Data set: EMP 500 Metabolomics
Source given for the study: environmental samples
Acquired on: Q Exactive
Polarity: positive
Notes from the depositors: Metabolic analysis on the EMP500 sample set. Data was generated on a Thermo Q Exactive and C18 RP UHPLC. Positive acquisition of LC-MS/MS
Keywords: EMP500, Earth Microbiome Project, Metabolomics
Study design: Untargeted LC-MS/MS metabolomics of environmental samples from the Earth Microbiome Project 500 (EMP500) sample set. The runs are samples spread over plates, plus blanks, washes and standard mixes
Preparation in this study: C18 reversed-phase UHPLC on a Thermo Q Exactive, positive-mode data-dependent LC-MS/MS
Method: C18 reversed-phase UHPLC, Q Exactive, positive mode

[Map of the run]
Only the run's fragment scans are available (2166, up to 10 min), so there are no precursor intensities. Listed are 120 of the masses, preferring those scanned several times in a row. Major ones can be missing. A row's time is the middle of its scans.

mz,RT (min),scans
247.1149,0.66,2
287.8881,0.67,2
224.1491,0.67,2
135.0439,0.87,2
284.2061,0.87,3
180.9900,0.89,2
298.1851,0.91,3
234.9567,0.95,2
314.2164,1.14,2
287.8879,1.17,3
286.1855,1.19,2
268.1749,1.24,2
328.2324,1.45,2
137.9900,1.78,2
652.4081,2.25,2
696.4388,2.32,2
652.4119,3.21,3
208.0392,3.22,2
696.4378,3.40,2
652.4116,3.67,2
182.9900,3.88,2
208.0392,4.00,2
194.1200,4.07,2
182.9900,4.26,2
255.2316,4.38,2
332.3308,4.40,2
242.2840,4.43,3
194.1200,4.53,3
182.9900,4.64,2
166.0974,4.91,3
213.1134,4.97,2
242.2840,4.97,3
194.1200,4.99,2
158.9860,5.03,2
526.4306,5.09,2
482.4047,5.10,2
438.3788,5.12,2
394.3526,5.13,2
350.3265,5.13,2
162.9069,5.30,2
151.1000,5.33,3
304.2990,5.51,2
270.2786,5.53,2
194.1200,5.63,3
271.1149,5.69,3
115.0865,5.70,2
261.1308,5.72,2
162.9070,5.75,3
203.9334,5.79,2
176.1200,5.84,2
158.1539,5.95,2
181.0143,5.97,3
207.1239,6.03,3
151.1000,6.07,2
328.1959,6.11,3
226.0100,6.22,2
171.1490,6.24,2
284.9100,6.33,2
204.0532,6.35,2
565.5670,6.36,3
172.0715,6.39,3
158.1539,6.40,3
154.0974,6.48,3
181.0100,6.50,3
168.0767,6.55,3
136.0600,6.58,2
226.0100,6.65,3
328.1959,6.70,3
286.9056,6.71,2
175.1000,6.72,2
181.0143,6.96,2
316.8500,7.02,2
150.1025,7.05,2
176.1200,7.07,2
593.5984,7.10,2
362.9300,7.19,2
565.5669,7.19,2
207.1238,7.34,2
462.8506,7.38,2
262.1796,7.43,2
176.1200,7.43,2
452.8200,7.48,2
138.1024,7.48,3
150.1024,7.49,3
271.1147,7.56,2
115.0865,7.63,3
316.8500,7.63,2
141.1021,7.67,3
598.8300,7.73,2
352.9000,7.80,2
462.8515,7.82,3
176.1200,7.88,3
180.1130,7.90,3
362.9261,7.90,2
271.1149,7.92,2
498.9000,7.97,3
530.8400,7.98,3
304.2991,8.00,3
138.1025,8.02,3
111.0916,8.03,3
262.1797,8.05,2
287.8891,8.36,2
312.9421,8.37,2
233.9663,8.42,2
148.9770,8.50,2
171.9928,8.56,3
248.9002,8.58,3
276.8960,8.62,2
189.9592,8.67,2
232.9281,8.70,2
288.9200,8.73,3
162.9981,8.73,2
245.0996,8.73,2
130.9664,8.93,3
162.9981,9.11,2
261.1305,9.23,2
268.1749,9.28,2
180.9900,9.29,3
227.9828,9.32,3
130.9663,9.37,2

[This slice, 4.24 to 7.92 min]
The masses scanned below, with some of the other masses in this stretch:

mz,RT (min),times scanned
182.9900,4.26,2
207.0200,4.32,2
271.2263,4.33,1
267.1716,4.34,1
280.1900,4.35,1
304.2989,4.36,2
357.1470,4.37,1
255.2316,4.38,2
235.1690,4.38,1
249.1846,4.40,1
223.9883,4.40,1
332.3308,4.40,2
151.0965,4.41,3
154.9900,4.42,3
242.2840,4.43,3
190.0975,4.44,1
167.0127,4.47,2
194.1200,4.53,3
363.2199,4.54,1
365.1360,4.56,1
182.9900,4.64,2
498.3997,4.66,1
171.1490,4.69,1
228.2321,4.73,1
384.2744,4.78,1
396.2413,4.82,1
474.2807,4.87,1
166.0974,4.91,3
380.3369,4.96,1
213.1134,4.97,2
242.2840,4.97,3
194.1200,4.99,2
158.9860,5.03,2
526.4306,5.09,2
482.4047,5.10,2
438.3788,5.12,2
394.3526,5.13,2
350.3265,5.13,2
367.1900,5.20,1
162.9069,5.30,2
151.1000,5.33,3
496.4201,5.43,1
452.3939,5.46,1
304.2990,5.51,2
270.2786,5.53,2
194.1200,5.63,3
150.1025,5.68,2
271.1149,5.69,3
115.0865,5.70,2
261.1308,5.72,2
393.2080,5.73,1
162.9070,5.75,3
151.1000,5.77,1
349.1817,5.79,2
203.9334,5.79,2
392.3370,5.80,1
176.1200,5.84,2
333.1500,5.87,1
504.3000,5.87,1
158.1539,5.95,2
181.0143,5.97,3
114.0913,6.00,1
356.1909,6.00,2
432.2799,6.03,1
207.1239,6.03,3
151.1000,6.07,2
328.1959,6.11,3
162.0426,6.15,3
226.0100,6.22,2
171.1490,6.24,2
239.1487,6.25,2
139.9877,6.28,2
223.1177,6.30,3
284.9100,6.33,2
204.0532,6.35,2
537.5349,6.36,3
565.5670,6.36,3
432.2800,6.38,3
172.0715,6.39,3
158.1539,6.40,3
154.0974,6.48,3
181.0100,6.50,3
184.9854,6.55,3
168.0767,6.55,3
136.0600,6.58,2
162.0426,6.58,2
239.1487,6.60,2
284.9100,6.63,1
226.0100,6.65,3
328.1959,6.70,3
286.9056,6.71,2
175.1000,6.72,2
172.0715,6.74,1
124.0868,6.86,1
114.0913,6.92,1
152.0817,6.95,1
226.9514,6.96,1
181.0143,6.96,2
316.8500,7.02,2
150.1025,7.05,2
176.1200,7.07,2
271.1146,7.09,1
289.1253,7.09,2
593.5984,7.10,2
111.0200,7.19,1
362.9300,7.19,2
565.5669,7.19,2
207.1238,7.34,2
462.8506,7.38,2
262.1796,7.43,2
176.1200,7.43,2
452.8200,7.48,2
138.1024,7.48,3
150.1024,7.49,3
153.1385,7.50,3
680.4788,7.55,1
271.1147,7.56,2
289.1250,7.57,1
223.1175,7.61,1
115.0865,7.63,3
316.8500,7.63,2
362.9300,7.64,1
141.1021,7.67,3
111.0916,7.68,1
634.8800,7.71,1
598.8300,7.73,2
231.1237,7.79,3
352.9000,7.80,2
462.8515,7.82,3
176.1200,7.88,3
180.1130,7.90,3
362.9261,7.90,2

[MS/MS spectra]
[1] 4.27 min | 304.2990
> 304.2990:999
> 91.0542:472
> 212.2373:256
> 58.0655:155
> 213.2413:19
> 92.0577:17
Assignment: Likely Benzododecinium, CCCCCCCCCCCC[N+](C)(C)Cc1ccccc1 or a close isomer (C21H38N, [M]+). Likely class: Benzene and substituted derivatives.
Fragment ions: 304.2990 C21H38N+ (precursor); 212.2373 C14H30N+ (C7H8 lost); 91.0542 C7H7+; 58.0655 C3H8N+

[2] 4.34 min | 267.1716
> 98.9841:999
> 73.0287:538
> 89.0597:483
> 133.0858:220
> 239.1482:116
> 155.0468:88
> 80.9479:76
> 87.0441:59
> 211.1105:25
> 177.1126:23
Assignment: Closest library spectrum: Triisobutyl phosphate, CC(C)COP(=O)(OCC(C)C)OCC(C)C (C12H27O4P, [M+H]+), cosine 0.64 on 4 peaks; too weak to name it. Formula candidates: C12H28O4P+ 0.56. If right, neutral C12H27O4P, [M+H]+. If C12H28O4P+: assigned ions: 155.0468 C4H12O4P+, 98.9841 H4O4P+.

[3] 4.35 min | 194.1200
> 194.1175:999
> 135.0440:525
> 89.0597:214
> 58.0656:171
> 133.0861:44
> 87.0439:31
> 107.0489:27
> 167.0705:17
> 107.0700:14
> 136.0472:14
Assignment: C11H16NO2+; most likely C11H15NO2 as [M+H]+. No structure assigned.
Fragment ions: 194.1175 C11H16NO2+ (precursor); 135.0440 C8H7O2+ (C3H9N lost); 107.0489 C7H7O+ (C4H9NO lost); 87.0439 C4H7O2+ (C7H9N lost); 58.0656 C3H8N+ (C8H8O2 lost)
Possible structures for C11H15NO2 [M+H]+ (probability): Butyl 4-aminobenzoate, CCCCOC(=O)c1ccc(N)cc1 (0.20); pentyl pyridine-4-carboxylate, CCCCCOC(=O)c1ccncc1 (0.04); none of these (0.76)

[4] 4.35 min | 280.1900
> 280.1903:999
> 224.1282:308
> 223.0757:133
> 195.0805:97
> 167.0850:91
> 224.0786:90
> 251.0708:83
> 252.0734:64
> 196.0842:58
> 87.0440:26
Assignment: Composition C16H26NO3+; not identified further. This scan alone may not settle the call.

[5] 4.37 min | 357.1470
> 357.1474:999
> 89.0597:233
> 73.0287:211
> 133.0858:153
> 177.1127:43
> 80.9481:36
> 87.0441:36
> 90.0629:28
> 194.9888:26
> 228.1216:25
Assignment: Tentative composition C24H21O3+. May be an in-source fragment.
Fragment ions: 357.1474 C24H21O3+ (precursor); 87.0441 C4H7O2+; 73.0287 C3H5O2+

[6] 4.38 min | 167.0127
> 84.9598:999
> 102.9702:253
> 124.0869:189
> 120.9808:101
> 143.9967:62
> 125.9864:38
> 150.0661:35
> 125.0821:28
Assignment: Likely calcium adduct ion: CaC5H7N2O2+.

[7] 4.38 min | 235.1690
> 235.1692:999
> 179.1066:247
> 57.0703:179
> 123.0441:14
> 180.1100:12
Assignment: [M+H]+ of C15H22O2, probably 3,5-Ditert-butyl-4-hydroxybenzaldehyde, CC(C)(C)c1cc(C=O)cc(C(C)(C)C)c1O.
Fragment ions: 235.1692 C15H23O2+ (precursor); 179.1066 C11H15O2+ (piece *c1cc(C=O)cc(C(C)(C)C)c1O); 123.0441 C7H7O2+ (C8H16 lost); 57.0703 C4H9+ (piece *C(C)(C)C)
Possible structures for C15H22O2 [M+H]+ (probability): 3,5-Ditert-butyl-4-hydroxybenzaldehyde, CC(C)(C)c1cc(C=O)cc(C(C)(C)C)c1O (0.88); 3,5-Di-tert-butylsalicylaldehyde, CC(C)(C)c1cc(C=O)c(O)c(C(C)(C)C)c1 (0.06); none of these (0.06)

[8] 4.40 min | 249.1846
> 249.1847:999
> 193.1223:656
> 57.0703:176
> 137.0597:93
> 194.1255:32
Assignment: [M+H]+ of C16H24O2, probably 3',5'-Bis(tert-butyl)-4'-hydroxyacetophenone, CC(=O)c1cc(C(C)(C)C)c(O)c(C(C)(C)C)c1.
Fragment ions: 249.1847 C16H25O2+ (precursor); 193.1223 C12H17O2+ (piece *c1cc(C(C)=O)cc(C(C)(C)C)c1O); 137.0597 C8H9O2+ (C8H16 lost); 57.0703 C4H9+ (piece *C(C)(C)C)
Possible structures for C16H24O2 [M+H]+ (probability): 3',5'-Bis(tert-butyl)-4'-hydroxyacetophenone, CC(=O)c1cc(C(C)(C)C)c(O)c(C(C)(C)C)c1 (0.76); 1-(3,5-ditert-butyl-2-hydroxyphenyl)ethanone, CC(=O)c1cc(C(C)(C)C)cc(C(C)(C)C)c1O (0.03); 7-tert-butyl-2,2,8-trimethyl-3,4-dihydrochromen-6-ol, Cc1c2c(cc(O)c1C(C)(C)C)CCC(C)(C)O2 (0.03); none of these (0.18)

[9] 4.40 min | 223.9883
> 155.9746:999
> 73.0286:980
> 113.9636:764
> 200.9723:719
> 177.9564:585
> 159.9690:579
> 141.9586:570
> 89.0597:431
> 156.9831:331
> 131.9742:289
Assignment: Likely inorganic or metal-containing ion.

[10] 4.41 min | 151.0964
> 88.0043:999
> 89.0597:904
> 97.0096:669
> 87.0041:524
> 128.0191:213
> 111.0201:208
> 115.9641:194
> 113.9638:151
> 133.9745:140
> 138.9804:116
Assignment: Composition C6H15O4+; not identified further. Much of the strong signal is not assigned to this ion.

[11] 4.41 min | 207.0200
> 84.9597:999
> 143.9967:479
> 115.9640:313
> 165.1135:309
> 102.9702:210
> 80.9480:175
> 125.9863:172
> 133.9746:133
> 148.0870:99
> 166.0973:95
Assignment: Likely calcium adduct ion: CaC8H9NO3+.

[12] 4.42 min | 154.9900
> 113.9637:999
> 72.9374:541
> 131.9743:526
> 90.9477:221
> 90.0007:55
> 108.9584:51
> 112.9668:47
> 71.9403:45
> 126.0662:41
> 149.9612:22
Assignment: Likely inorganic or metal-containing ion.

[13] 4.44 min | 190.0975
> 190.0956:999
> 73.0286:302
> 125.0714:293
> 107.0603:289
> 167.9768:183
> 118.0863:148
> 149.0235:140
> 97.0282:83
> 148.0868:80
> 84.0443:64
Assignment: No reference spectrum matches. No formula scored well. Precursor loses C2H2O to 148.0868. Low-mass fragments fit 125.0714 C6H9N2O+, 107.0603 C6H7N2+, 84.0443 C4H6NO+. Often a marker: 84.0443 (glutamate or glutamine fragment); isomers are possible.

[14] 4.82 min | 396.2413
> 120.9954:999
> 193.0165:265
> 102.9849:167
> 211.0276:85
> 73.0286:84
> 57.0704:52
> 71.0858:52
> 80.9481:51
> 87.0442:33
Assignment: C18H38NO6S+; most likely C18H34O6S as [M+NH4]+. No structure assigned. Likely class: Carboxylic acids and derivatives.
Fragment ions: 211.0276 C6H11O6S+ (C12H27N lost); 193.0165 C6H9O5S+; 120.9954 C3H5O3S+; 102.9849 C3H3O2S+; 73.0286 C3H5O2+; 71.0858 C5H11+; 57.0704 C4H9+
Possible structures for C18H34O6S [M+NH4]+ (probability): CCCCCCCCCCCCOC(=O)CCS(=O)(=O)CCC(=O)O (in silico) (0.17); none of these (0.83)

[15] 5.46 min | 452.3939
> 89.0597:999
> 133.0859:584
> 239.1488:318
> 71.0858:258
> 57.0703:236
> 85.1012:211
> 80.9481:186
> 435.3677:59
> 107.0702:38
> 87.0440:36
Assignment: C24H54NO6+; most likely C24H50O6 as [M+NH4]+. No structure assigned. Likely class: Organooxygen compounds.
Fragment ions: 435.3677 C24H51O6+ (NH3 lost); 239.1488 C10H23O6+; 85.1012 C6H13+; 71.0858 C5H11+; 57.0703 C4H9+

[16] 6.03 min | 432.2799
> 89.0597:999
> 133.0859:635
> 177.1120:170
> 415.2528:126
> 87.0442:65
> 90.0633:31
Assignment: [M+NH4]+ of C18H38O10, probably Nonaethylene glycol, OCCOCCOCCOCCOCCOCCOCCOCCOCCO. Likely class: Organooxygen compounds.
Fragment ions: 415.2528 C18H39O10+ (NH3 lost); 177.1120 C8H17O4+ (piece *CCOCCOCCOCCO); 89.0597 C4H9O2+ (piece *CCOCCO); 87.0442 C4H7O2+
Possible structures for C18H38O10 [M+NH4]+ (probability): Nonaethylene glycol, OCCOCCOCCOCCOCCOCCOCCOCCOCCO (0.88); none of these (0.12)

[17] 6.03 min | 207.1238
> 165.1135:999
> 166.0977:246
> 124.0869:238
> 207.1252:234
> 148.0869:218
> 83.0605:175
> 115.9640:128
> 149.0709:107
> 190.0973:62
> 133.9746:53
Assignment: C10H15N4O+; most likely C10H14N4O as [M+H]+. No structure assigned.
Fragment ions: 207.1252 C10H15N4O+ (precursor); 190.0973 C10H12N3O+ (NH3 lost); 166.0977 C8H12N3O+ (C2H3N lost); 165.1135 C8H13N4+ (C2H2O lost); 149.0709 C8H9N2O+ (C2H6N2 lost); 148.0869 C8H10N3+ (C2H5NO lost); 124.0869 C6H10N3+ (C4H5NO lost); 83.0605 C4H7N2+ (C6H8N2O lost)

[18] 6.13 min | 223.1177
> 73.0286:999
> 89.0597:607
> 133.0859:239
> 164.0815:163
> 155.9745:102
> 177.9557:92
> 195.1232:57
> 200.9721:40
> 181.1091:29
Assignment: [M+H]+ of C9H18O6; best candidate, uncertain: 2-[2-[2-(2-hydroxyethoxy)ethoxy]ethoxy]ethyl formate, O=COCCOCCOCCOCCO. Likely class: Carboxylic acids and derivatives.
Fragment ions: 195.1232 C8H19O5+ (CO lost); 89.0597 C4H9O2+ (C5H10O4 lost); 73.0286 C3H5O2+ (C6H14O4 lost)
Possible structures for C9H18O6 [M+H]+ (probability): 2-[2-[2-(2-hydroxyethoxy)ethoxy]ethoxy]ethyl formate, O=COCCOCCOCCOCCO (0.53); none of these (0.47)

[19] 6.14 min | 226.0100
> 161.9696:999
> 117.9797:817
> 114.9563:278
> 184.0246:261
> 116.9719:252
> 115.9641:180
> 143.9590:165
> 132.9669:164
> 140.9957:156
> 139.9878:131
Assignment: Likely inorganic or metal-containing ion.

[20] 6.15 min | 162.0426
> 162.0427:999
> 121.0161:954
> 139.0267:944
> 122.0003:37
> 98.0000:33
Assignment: C6H9KN3+; most likely C6H9N3 as [M+K]+. No structure assigned. Likely class: Diazines. Another ion of the same compound would help confirm this.
Fragment ions: 162.0427 C6H9KN3+ (precursor); 121.0161 C4H6KN2+ (C2H3N lost)

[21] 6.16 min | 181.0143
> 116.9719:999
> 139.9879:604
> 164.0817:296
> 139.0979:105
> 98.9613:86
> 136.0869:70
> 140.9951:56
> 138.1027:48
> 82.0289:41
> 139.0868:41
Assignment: Likely inorganic or metal-containing ion. This scan alone may not settle the call.

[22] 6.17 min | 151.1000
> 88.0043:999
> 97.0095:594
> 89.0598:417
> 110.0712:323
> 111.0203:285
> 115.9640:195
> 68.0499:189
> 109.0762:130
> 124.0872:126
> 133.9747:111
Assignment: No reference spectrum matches. No formula scored well. Low-mass fragments fit 68.0499 C4H6N+.

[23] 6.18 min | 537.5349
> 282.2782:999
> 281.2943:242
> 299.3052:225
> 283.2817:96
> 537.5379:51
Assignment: [M+H]+ of C34H68N2O2; a weak lead is N-[2-(hexadecanoylamino)ethyl]hexadecanamide, CCCCCCCCCCCCCCCC(=O)NCCNC(=O)CCCCCCCCCCCCCCC or something close to it. Likely class: Fatty Acyls.
Fragment ions: 537.5379 C34H69N2O2+ (precursor); 299.3052 C18H39N2O+; 282.2782 C18H36NO+; 281.2943 C18H37N2+

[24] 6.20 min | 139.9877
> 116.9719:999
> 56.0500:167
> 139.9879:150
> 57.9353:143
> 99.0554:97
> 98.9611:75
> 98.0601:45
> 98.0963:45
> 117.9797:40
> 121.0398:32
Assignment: Likely nickel adduct ion: NiC4H6N2+.

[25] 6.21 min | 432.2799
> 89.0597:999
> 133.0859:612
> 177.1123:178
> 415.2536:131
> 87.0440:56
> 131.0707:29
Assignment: [M+NH4]+ of C18H38O10, probably Nonaethylene glycol, OCCOCCOCCOCCOCCOCCOCCOCCOCCO. Likely class: Organooxygen compounds.
Fragment ions: 415.2536 C18H39O10+ (NH3 lost); 177.1123 C8H17O4+ (piece *CCOCCOCCOCCO); 89.0597 C4H9O2+ (piece *CCOCCO); 87.0440 C4H7O2+
Possible structures for C18H38O10 [M+NH4]+ (probability): Nonaethylene glycol, OCCOCCOCCOCCOCCOCCOCCOCCOCCO (0.88); none of these (0.12)

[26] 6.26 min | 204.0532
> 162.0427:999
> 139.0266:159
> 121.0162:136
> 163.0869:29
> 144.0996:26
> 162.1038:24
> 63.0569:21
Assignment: C8H11KN3O+; most likely C8H11N3O as [M+K]+. No structure assigned. Likely class: Organonitrogen compounds. Another ion of the same compound would help confirm this.
Fragment ions: 162.0427 C6H9KN3+ (C2H2O lost); 139.0266 C4H8KN2O+ (C4H3N lost); 121.0162 C4H6KN2+ (C4H5NO lost)

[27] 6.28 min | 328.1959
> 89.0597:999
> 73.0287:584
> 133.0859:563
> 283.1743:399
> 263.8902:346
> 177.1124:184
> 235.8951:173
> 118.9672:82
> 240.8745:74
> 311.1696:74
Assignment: [M+NH4]+ of C13H26O8, probably O=COCCOCCOCCOCCOCCOCCO. Likely class: Carboxylic acids and derivatives.
Fragment ions: 311.1696 C13H27O8+ (NH3 lost); 283.1743 C12H27O7+ (CH3NO lost); 177.1124 C8H17O4+ (piece *CCOCCOCCOCCO); 89.0597 C4H9O2+ (piece *CCOCCO); 73.0287 C3H5O2+
Possible structures for C13H26O8 [M+NH4]+ (probability): O=COCCOCCOCCOCCOCCOCCO (0.74); none of these (0.26)

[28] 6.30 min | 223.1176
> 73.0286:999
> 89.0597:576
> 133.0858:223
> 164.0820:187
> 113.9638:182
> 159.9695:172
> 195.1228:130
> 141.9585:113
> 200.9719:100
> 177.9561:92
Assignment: [M+H]+ of C9H18O6, probably 2-[2-[2-(2-hydroxyethoxy)ethoxy]ethoxy]ethyl formate, O=COCCOCCOCCOCCO. Likely class: Carboxylic acids and derivatives. This scan alone may not settle the call.
Fragment ions: 195.1228 C8H19O5+ (CO lost); 89.0597 C4H9O2+ (piece *CCOCCO); 73.0286 C3H5O2+ (C6H14O4 lost)
Possible structures for C9H18O6 [M+H]+ (probability): 2-[2-[2-(2-hydroxyethoxy)ethoxy]ethoxy]ethyl formate, O=COCCOCCOCCOCCO (0.73); none of these (0.27)

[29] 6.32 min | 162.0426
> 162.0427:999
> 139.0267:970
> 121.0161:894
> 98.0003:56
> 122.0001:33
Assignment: Likely calcium adduct ion: CaC2H10N4O2+.

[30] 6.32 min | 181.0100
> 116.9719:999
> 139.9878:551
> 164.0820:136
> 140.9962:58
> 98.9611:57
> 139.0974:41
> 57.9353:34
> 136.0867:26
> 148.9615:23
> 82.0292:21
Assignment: Likely inorganic or metal-containing ion. This scan alone may not settle the call.

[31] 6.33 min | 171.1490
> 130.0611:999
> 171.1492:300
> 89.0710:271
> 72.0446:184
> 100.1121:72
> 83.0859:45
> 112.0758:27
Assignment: C9H19N2O+; most likely C9H18N2O as [M+H]+. No structure assigned. Much of the strong signal is not assigned to this ion.

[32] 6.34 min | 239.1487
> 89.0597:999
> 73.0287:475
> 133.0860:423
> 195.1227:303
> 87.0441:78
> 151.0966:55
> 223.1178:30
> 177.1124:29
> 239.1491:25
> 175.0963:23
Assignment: [M+H]+ of C10H22O6, probably pentaethylene glycol, OCCOCCOCCOCCOCCO. Likely class: Organooxygen compounds.
Fragment ions: 239.1491 C10H23O6+ (precursor); 195.1227 C8H19O5+ (C2H4O lost); 151.0966 C6H15O4+ (piece *OCCOCCOCCO); 89.0597 C4H9O2+ (piece *CCOCCO); 87.0441 C4H7O2+; 73.0287 C3H5O2+
Possible structures for C10H22O6 [M+H]+ (probability): pentaethylene glycol, OCCOCCOCCOCCOCCO (0.88); none of these (0.12)

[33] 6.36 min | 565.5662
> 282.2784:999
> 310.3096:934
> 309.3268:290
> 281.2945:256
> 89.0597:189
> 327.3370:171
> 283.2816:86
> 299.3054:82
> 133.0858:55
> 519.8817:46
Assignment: Likely N-[2-(hexadecanoylamino)ethyl]octadecanamide, CCCCCCCCCCCCCCCCCC(=O)NCCNC(=O)CCCCCCCCCCCCCCC or a close isomer (C36H72N2O2, [M+H]+). Likely class: Fatty Acyls.
Fragment ions: 327.3370 C20H43N2O+; 310.3096 C20H40NO+; 309.3268 C20H41N2+; 299.3054 C18H39N2O+; 282.2784 C18H36NO+; 281.2945 C18H37N2+

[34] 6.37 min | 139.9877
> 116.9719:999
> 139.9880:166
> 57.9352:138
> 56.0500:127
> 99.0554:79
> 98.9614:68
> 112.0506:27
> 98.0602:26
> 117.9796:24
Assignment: Likely inorganic or metal-containing ion. This scan alone may not settle the call.

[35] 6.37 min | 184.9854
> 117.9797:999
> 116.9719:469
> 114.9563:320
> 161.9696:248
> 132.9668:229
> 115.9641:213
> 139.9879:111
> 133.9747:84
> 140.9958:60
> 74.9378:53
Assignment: Likely inorganic or metal-containing ion.

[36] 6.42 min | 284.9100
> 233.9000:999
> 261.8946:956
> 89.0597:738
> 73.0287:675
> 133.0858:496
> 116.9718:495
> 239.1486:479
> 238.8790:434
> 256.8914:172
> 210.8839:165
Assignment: Likely inorganic or metal-containing ion.

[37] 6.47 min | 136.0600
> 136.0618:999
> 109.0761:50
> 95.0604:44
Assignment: Tentative composition C4H10NO4+. This scan alone may not settle the call.

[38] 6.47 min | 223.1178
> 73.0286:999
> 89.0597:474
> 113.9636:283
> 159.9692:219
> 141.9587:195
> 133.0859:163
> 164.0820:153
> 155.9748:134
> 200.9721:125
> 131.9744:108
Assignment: [M+H]+ of C9H18O6; best candidate, uncertain: 2-[2-[2-(2-hydroxyethoxy)ethoxy]ethoxy]ethyl formate, O=COCCOCCOCCOCCO. Likely class: Carboxylic acids and derivatives.
Fragment ions: 89.0597 C4H9O2+ (C5H10O4 lost); 73.0286 C3H5O2+ (C6H14O4 lost)
Possible structures for C9H18O6 [M+H]+ (probability): 2-[2-[2-(2-hydroxyethoxy)ethoxy]ethoxy]ethyl formate, O=COCCOCCOCCOCCO (0.50); none of these (0.50)

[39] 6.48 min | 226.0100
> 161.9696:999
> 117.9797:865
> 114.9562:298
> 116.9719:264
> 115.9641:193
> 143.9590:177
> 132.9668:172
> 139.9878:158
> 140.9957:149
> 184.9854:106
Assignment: Likely inorganic or metal-containing ion.

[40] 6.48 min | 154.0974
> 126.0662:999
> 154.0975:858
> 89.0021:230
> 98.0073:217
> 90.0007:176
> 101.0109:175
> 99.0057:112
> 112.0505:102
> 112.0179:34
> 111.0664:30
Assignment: C7H12N3O+; most likely C7H11N3O as [M+H]+. No structure assigned.
Fragment ions: 154.0975 C7H12N3O+ (precursor); 126.0662 C5H8N3O+ (C2H4 lost); 112.0505 C4H6N3O+ (C3H6 lost)

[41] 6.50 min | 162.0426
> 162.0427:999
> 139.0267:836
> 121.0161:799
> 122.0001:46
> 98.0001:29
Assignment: Likely calcium adduct ion: CaC2H10N4O2+.

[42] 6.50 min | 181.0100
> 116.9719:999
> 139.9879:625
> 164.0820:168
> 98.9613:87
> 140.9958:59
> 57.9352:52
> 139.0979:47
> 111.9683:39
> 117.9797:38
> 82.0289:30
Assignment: Likely inorganic or metal-containing ion. This scan alone may not settle the call.

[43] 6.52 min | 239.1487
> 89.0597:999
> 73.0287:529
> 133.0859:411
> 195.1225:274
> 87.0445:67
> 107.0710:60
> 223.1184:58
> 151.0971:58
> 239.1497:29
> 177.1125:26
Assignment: [M+H]+ of C10H22O6, probably pentaethylene glycol, OCCOCCOCCOCCOCCO. Likely class: Organooxygen compounds.
Fragment ions: 239.1497 C10H23O6+ (precursor); 223.1184 C9H19O6+ (CH4 lost); 195.1225 C8H19O5+ (C2H4O lost); 151.0971 C6H15O4+ (piece *OCCOCCOCCO); 107.0710 C4H11O3+ (piece *OCCOCCO); 89.0597 C4H9O2+ (piece *CCOCCO); 87.0445 C4H7O2+; 73.0287 C3H5O2+
Possible structures for C10H22O6 [M+H]+ (probability): pentaethylene glycol, OCCOCCOCCOCCOCCO (0.88); none of these (0.12)

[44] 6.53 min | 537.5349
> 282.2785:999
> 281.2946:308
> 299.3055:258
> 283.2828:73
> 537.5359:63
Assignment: [M+H]+ of C34H68N2O2; a weak lead is N-[2-(hexadecanoylamino)ethyl]hexadecanamide, CCCCCCCCCCCCCCCC(=O)NCCNC(=O)CCCCCCCCCCCCCCC or something close to it. Likely class: Fatty Acyls.
Fragment ions: 537.5359 C34H69N2O2+ (precursor); 299.3055 C18H39N2O+; 282.2785 C18H36NO+; 281.2946 C18H37N2+

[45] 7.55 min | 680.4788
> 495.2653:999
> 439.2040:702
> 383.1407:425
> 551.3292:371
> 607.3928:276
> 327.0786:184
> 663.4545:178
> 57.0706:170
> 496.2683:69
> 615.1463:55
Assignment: [M+NH4]+ of C42H63O4P, probably Tris(2,4-di-tert-butylphenyl)phosphate, CC(C)(C)c1ccc(OP(=O)(Oc2ccc(C(C)(C)C)cc2C(C)(C)C)Oc2ccc(C(C)(C)C)cc2C(C)(C)C)c(C(C)(C)C)c1. Likely class: Organic phosphoric acids and derivatives.
Fragment ions: 663.4545 C42H64O4P+ (NH3 lost); 607.3928 C38H56O4P+ (C4H11N lost); 551.3292 C34H48O4P+ (C8H19N lost); 495.2653 C30H40O4P+ (C12H27N lost); 439.2040 C26H32O4P+; 383.1407 C22H24O4P+; 57.0706 C4H9+ (piece *C(C)(C)C)
Possible structures for C42H63O4P [M+NH4]+ (probability): Tris(2,4-di-tert-butylphenyl)phosphate, CC(C)(C)c1ccc(OP(=O)(Oc2ccc(C(C)(C)C)cc2C(C)(C)C)Oc2ccc(C(C)(C)C)cc2C(C)(C)C)c(C(C)(C)C)c1 (0.84); none of these (0.16)

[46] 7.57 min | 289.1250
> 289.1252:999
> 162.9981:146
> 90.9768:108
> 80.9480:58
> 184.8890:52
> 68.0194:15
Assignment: Tentative composition C11H22NaO7+. Another ion of the same compound would help confirm this.

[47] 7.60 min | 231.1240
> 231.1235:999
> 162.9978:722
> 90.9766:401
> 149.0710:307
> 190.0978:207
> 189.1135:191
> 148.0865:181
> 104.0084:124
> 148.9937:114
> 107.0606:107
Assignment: Composition C12H15N4O+; not identified further. This scan alone may not settle the call.

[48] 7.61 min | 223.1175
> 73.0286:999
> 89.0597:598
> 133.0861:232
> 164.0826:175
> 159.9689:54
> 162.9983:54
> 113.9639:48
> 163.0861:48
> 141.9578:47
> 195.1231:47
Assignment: [M+H]+ of C9H18O6, probably 2-[2-[2-(2-hydroxyethoxy)ethoxy]ethoxy]ethyl formate, O=COCCOCCOCCOCCO. Likely class: Carboxylic acids and derivatives. This scan alone may not settle the call.
Fragment ions: 195.1231 C8H19O5+ (CO lost); 89.0597 C4H9O2+ (piece *CCOCCO); 73.0286 C3H5O2+ (C6H14O4 lost)
Possible structures for C9H18O6 [M+H]+ (probability): 2-[2-[2-(2-hydroxyethoxy)ethoxy]ethoxy]ethyl formate, O=COCCOCCOCCOCCO (0.73); none of these (0.27)

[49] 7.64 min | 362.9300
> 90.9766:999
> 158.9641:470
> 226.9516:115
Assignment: Likely salt cluster ion.

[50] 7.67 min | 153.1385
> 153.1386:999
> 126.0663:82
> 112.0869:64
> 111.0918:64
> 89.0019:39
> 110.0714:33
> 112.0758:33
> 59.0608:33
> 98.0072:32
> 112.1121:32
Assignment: Tentative composition C9H17N2+.

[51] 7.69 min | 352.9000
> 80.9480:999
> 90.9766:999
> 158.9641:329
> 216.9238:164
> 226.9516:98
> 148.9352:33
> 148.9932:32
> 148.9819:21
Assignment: Likely inorganic or metal-containing ion.

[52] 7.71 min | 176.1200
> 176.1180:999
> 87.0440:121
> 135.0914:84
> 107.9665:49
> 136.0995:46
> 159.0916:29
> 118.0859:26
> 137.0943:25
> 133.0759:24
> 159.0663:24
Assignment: Tentative composition C10H14N3+.

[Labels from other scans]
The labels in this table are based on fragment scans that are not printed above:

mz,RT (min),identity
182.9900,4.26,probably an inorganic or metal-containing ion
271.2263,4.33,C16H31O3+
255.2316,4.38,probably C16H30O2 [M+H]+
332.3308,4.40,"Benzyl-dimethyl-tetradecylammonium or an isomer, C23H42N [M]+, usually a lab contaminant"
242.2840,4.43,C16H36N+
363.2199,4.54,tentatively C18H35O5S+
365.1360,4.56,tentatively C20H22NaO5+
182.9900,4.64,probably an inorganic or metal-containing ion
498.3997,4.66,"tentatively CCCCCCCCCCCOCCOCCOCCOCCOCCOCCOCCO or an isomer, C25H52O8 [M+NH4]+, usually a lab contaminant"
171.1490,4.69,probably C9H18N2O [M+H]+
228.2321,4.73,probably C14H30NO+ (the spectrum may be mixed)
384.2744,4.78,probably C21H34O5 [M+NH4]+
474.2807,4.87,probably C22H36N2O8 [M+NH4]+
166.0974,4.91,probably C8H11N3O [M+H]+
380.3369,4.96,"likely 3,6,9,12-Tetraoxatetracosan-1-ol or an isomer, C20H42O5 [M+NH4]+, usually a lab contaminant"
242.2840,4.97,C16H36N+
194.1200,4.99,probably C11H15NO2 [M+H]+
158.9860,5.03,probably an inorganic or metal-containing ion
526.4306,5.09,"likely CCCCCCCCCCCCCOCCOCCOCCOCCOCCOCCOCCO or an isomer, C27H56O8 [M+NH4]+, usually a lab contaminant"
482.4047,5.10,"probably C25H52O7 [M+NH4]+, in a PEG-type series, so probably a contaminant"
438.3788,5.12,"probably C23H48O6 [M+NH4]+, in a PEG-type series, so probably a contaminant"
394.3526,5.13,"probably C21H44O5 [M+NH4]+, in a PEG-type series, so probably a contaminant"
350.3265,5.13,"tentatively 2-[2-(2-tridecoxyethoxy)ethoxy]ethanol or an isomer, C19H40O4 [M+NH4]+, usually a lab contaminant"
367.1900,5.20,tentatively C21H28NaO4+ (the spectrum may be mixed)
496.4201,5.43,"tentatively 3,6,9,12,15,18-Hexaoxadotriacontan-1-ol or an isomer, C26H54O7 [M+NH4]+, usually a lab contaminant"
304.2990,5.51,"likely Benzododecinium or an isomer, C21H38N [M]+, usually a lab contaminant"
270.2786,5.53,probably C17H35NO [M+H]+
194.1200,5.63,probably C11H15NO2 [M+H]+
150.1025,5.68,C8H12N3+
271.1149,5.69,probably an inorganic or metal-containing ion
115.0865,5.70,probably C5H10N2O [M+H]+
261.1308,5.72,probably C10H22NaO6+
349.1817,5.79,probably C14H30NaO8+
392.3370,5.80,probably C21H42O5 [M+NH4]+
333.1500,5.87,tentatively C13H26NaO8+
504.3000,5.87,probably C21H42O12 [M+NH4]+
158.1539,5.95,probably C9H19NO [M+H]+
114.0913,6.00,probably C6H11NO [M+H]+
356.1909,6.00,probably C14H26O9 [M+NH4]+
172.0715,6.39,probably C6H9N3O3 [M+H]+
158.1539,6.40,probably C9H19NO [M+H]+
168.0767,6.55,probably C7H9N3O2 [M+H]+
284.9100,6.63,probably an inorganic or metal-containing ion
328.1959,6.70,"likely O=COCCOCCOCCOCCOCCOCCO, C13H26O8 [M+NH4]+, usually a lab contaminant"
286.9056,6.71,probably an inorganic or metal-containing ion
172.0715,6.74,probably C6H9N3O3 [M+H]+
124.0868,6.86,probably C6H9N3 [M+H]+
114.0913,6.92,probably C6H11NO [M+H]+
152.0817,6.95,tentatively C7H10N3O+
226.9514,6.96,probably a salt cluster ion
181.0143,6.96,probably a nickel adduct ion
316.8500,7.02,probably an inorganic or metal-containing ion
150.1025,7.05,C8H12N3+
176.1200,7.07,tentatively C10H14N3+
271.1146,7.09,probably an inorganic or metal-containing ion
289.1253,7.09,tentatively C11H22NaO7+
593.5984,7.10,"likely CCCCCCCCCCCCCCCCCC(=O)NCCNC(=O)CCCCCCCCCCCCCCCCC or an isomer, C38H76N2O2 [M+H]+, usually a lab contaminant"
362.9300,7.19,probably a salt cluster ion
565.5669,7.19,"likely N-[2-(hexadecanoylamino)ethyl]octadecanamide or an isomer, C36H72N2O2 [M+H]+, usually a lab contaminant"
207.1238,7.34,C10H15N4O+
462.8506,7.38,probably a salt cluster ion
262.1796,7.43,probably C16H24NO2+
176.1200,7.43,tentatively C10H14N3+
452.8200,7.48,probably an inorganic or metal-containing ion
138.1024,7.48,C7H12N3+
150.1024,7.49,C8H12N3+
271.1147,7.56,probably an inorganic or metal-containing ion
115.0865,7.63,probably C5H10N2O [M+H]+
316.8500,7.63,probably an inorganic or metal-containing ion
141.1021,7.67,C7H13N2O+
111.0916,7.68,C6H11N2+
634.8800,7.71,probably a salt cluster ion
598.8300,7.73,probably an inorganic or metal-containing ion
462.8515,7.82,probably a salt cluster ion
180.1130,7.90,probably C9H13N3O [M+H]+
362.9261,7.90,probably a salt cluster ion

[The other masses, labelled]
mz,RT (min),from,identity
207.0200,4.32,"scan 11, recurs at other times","probably a calcium adduct ion (perhaps background, or a peak's tail)"
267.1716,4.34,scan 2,unknown
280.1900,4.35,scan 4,probably C16H26NO3+
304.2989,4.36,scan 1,"likely Benzododecinium or an isomer, C21H38N [M]+, usually a lab contaminant"
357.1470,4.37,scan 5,tentatively C24H21O3+
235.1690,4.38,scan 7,"likely 3,5-Ditert-butyl-4-hydroxybenzaldehyde, C15H22O2 [M+H]+, usually a lab contaminant"
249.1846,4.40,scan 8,"likely 3',5'-Bis(tert-butyl)-4'-hydroxyacetophenone, C16H24O2 [M+H]+, usually a lab contaminant"
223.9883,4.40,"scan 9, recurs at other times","probably an inorganic or metal-containing ion (perhaps background, or a peak's tail)"
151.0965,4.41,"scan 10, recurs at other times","probably C6H15O4+ (the spectrum may be mixed) (perhaps background, or a peak's tail)"
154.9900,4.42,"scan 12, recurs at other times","probably an inorganic or metal-containing ion (perhaps background, or a peak's tail)"
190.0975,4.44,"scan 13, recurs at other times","unknown (perhaps background, or a peak's tail)"
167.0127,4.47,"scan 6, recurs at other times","probably a calcium adduct ion (perhaps background, or a peak's tail)"
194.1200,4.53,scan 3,probably C11H15NO2 [M+H]+
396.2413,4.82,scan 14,probably C18H34O6S [M+NH4]+
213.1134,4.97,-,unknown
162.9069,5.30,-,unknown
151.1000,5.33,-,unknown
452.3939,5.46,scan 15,probably C24H50O6 [M+NH4]+
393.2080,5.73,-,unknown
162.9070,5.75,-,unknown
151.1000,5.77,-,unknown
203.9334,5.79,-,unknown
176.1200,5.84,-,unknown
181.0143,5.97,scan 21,probably an inorganic or metal-containing ion
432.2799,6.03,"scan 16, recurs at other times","likely Nonaethylene glycol, C18H38O10 [M+NH4]+, usually a lab contaminant (perhaps background, or a peak's tail)"
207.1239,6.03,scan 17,probably C10H14N4O [M+H]+
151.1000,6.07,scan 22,unknown
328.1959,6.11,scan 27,"likely O=COCCOCCOCCOCCOCCOCCO, C13H26O8 [M+NH4]+, usually a lab contaminant"
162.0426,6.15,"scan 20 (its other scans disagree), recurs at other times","probably C6H9N3 [M+K]+ (perhaps background, or a peak's tail)"
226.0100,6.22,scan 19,probably an inorganic or metal-containing ion
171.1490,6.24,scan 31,probably C9H18N2O [M+H]+ (the spectrum may be mixed)
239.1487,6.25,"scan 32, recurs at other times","likely pentaethylene glycol, C10H22O6 [M+H]+, usually a lab contaminant (perhaps background, or a peak's tail)"
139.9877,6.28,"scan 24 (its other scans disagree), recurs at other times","probably a nickel adduct ion (perhaps background, or a peak's tail)"
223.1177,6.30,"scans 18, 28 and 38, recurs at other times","likely 2-[2-[2-(2-hydroxyethoxy)ethoxy]ethoxy]ethyl formate, C9H18O6 [M+H]+, usually a lab contaminant (perhaps background, or a peak's tail)"
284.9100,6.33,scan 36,probably an inorganic or metal-containing ion
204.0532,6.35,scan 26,probably C8H11N3O [M+K]+
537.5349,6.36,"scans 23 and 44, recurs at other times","tentatively N-[2-(hexadecanoylamino)ethyl]hexadecanamide or an isomer, C34H68N2O2 [M+H]+, usually a lab contaminant (perhaps background, or a peak's tail)"
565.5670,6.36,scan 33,"likely N-[2-(hexadecanoylamino)ethyl]octadecanamide or an isomer, C36H72N2O2 [M+H]+, usually a lab contaminant"
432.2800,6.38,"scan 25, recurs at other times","likely Nonaethylene glycol, C18H38O10 [M+NH4]+, usually a lab contaminant (perhaps background, or a peak's tail)"
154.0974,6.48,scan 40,probably C7H11N3O [M+H]+
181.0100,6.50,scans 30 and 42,probably an inorganic or metal-containing ion
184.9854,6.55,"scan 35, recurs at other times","probably an inorganic or metal-containing ion (perhaps background, or a peak's tail)"
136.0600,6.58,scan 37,tentatively C4H10NO4+
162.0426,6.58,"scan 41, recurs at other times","probably a calcium adduct ion (perhaps background, or a peak's tail)"
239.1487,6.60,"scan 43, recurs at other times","likely pentaethylene glycol, C10H22O6 [M+H]+, usually a lab contaminant (perhaps background, or a peak's tail)"
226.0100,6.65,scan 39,probably an inorganic or metal-containing ion
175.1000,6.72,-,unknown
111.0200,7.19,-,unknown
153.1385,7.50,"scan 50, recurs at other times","tentatively C9H17N2+ (perhaps background, or a peak's tail)"
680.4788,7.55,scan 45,"likely Tris(2,4-di-tert-butylphenyl)phosphate, C42H63O4P [M+NH4]+, usually a lab contaminant"
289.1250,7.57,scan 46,tentatively C11H22NaO7+
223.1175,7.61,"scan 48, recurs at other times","likely 2-[2-[2-(2-hydroxyethoxy)ethoxy]ethoxy]ethyl formate, C9H18O6 [M+H]+, usually a lab contaminant (perhaps background, or a peak's tail)"
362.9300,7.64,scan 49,probably a salt cluster ion
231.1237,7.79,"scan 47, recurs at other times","probably C12H15N4O+ (perhaps background, or a peak's tail)"
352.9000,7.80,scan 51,probably an inorganic or metal-containing ion
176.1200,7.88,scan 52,tentatively C10H14N3+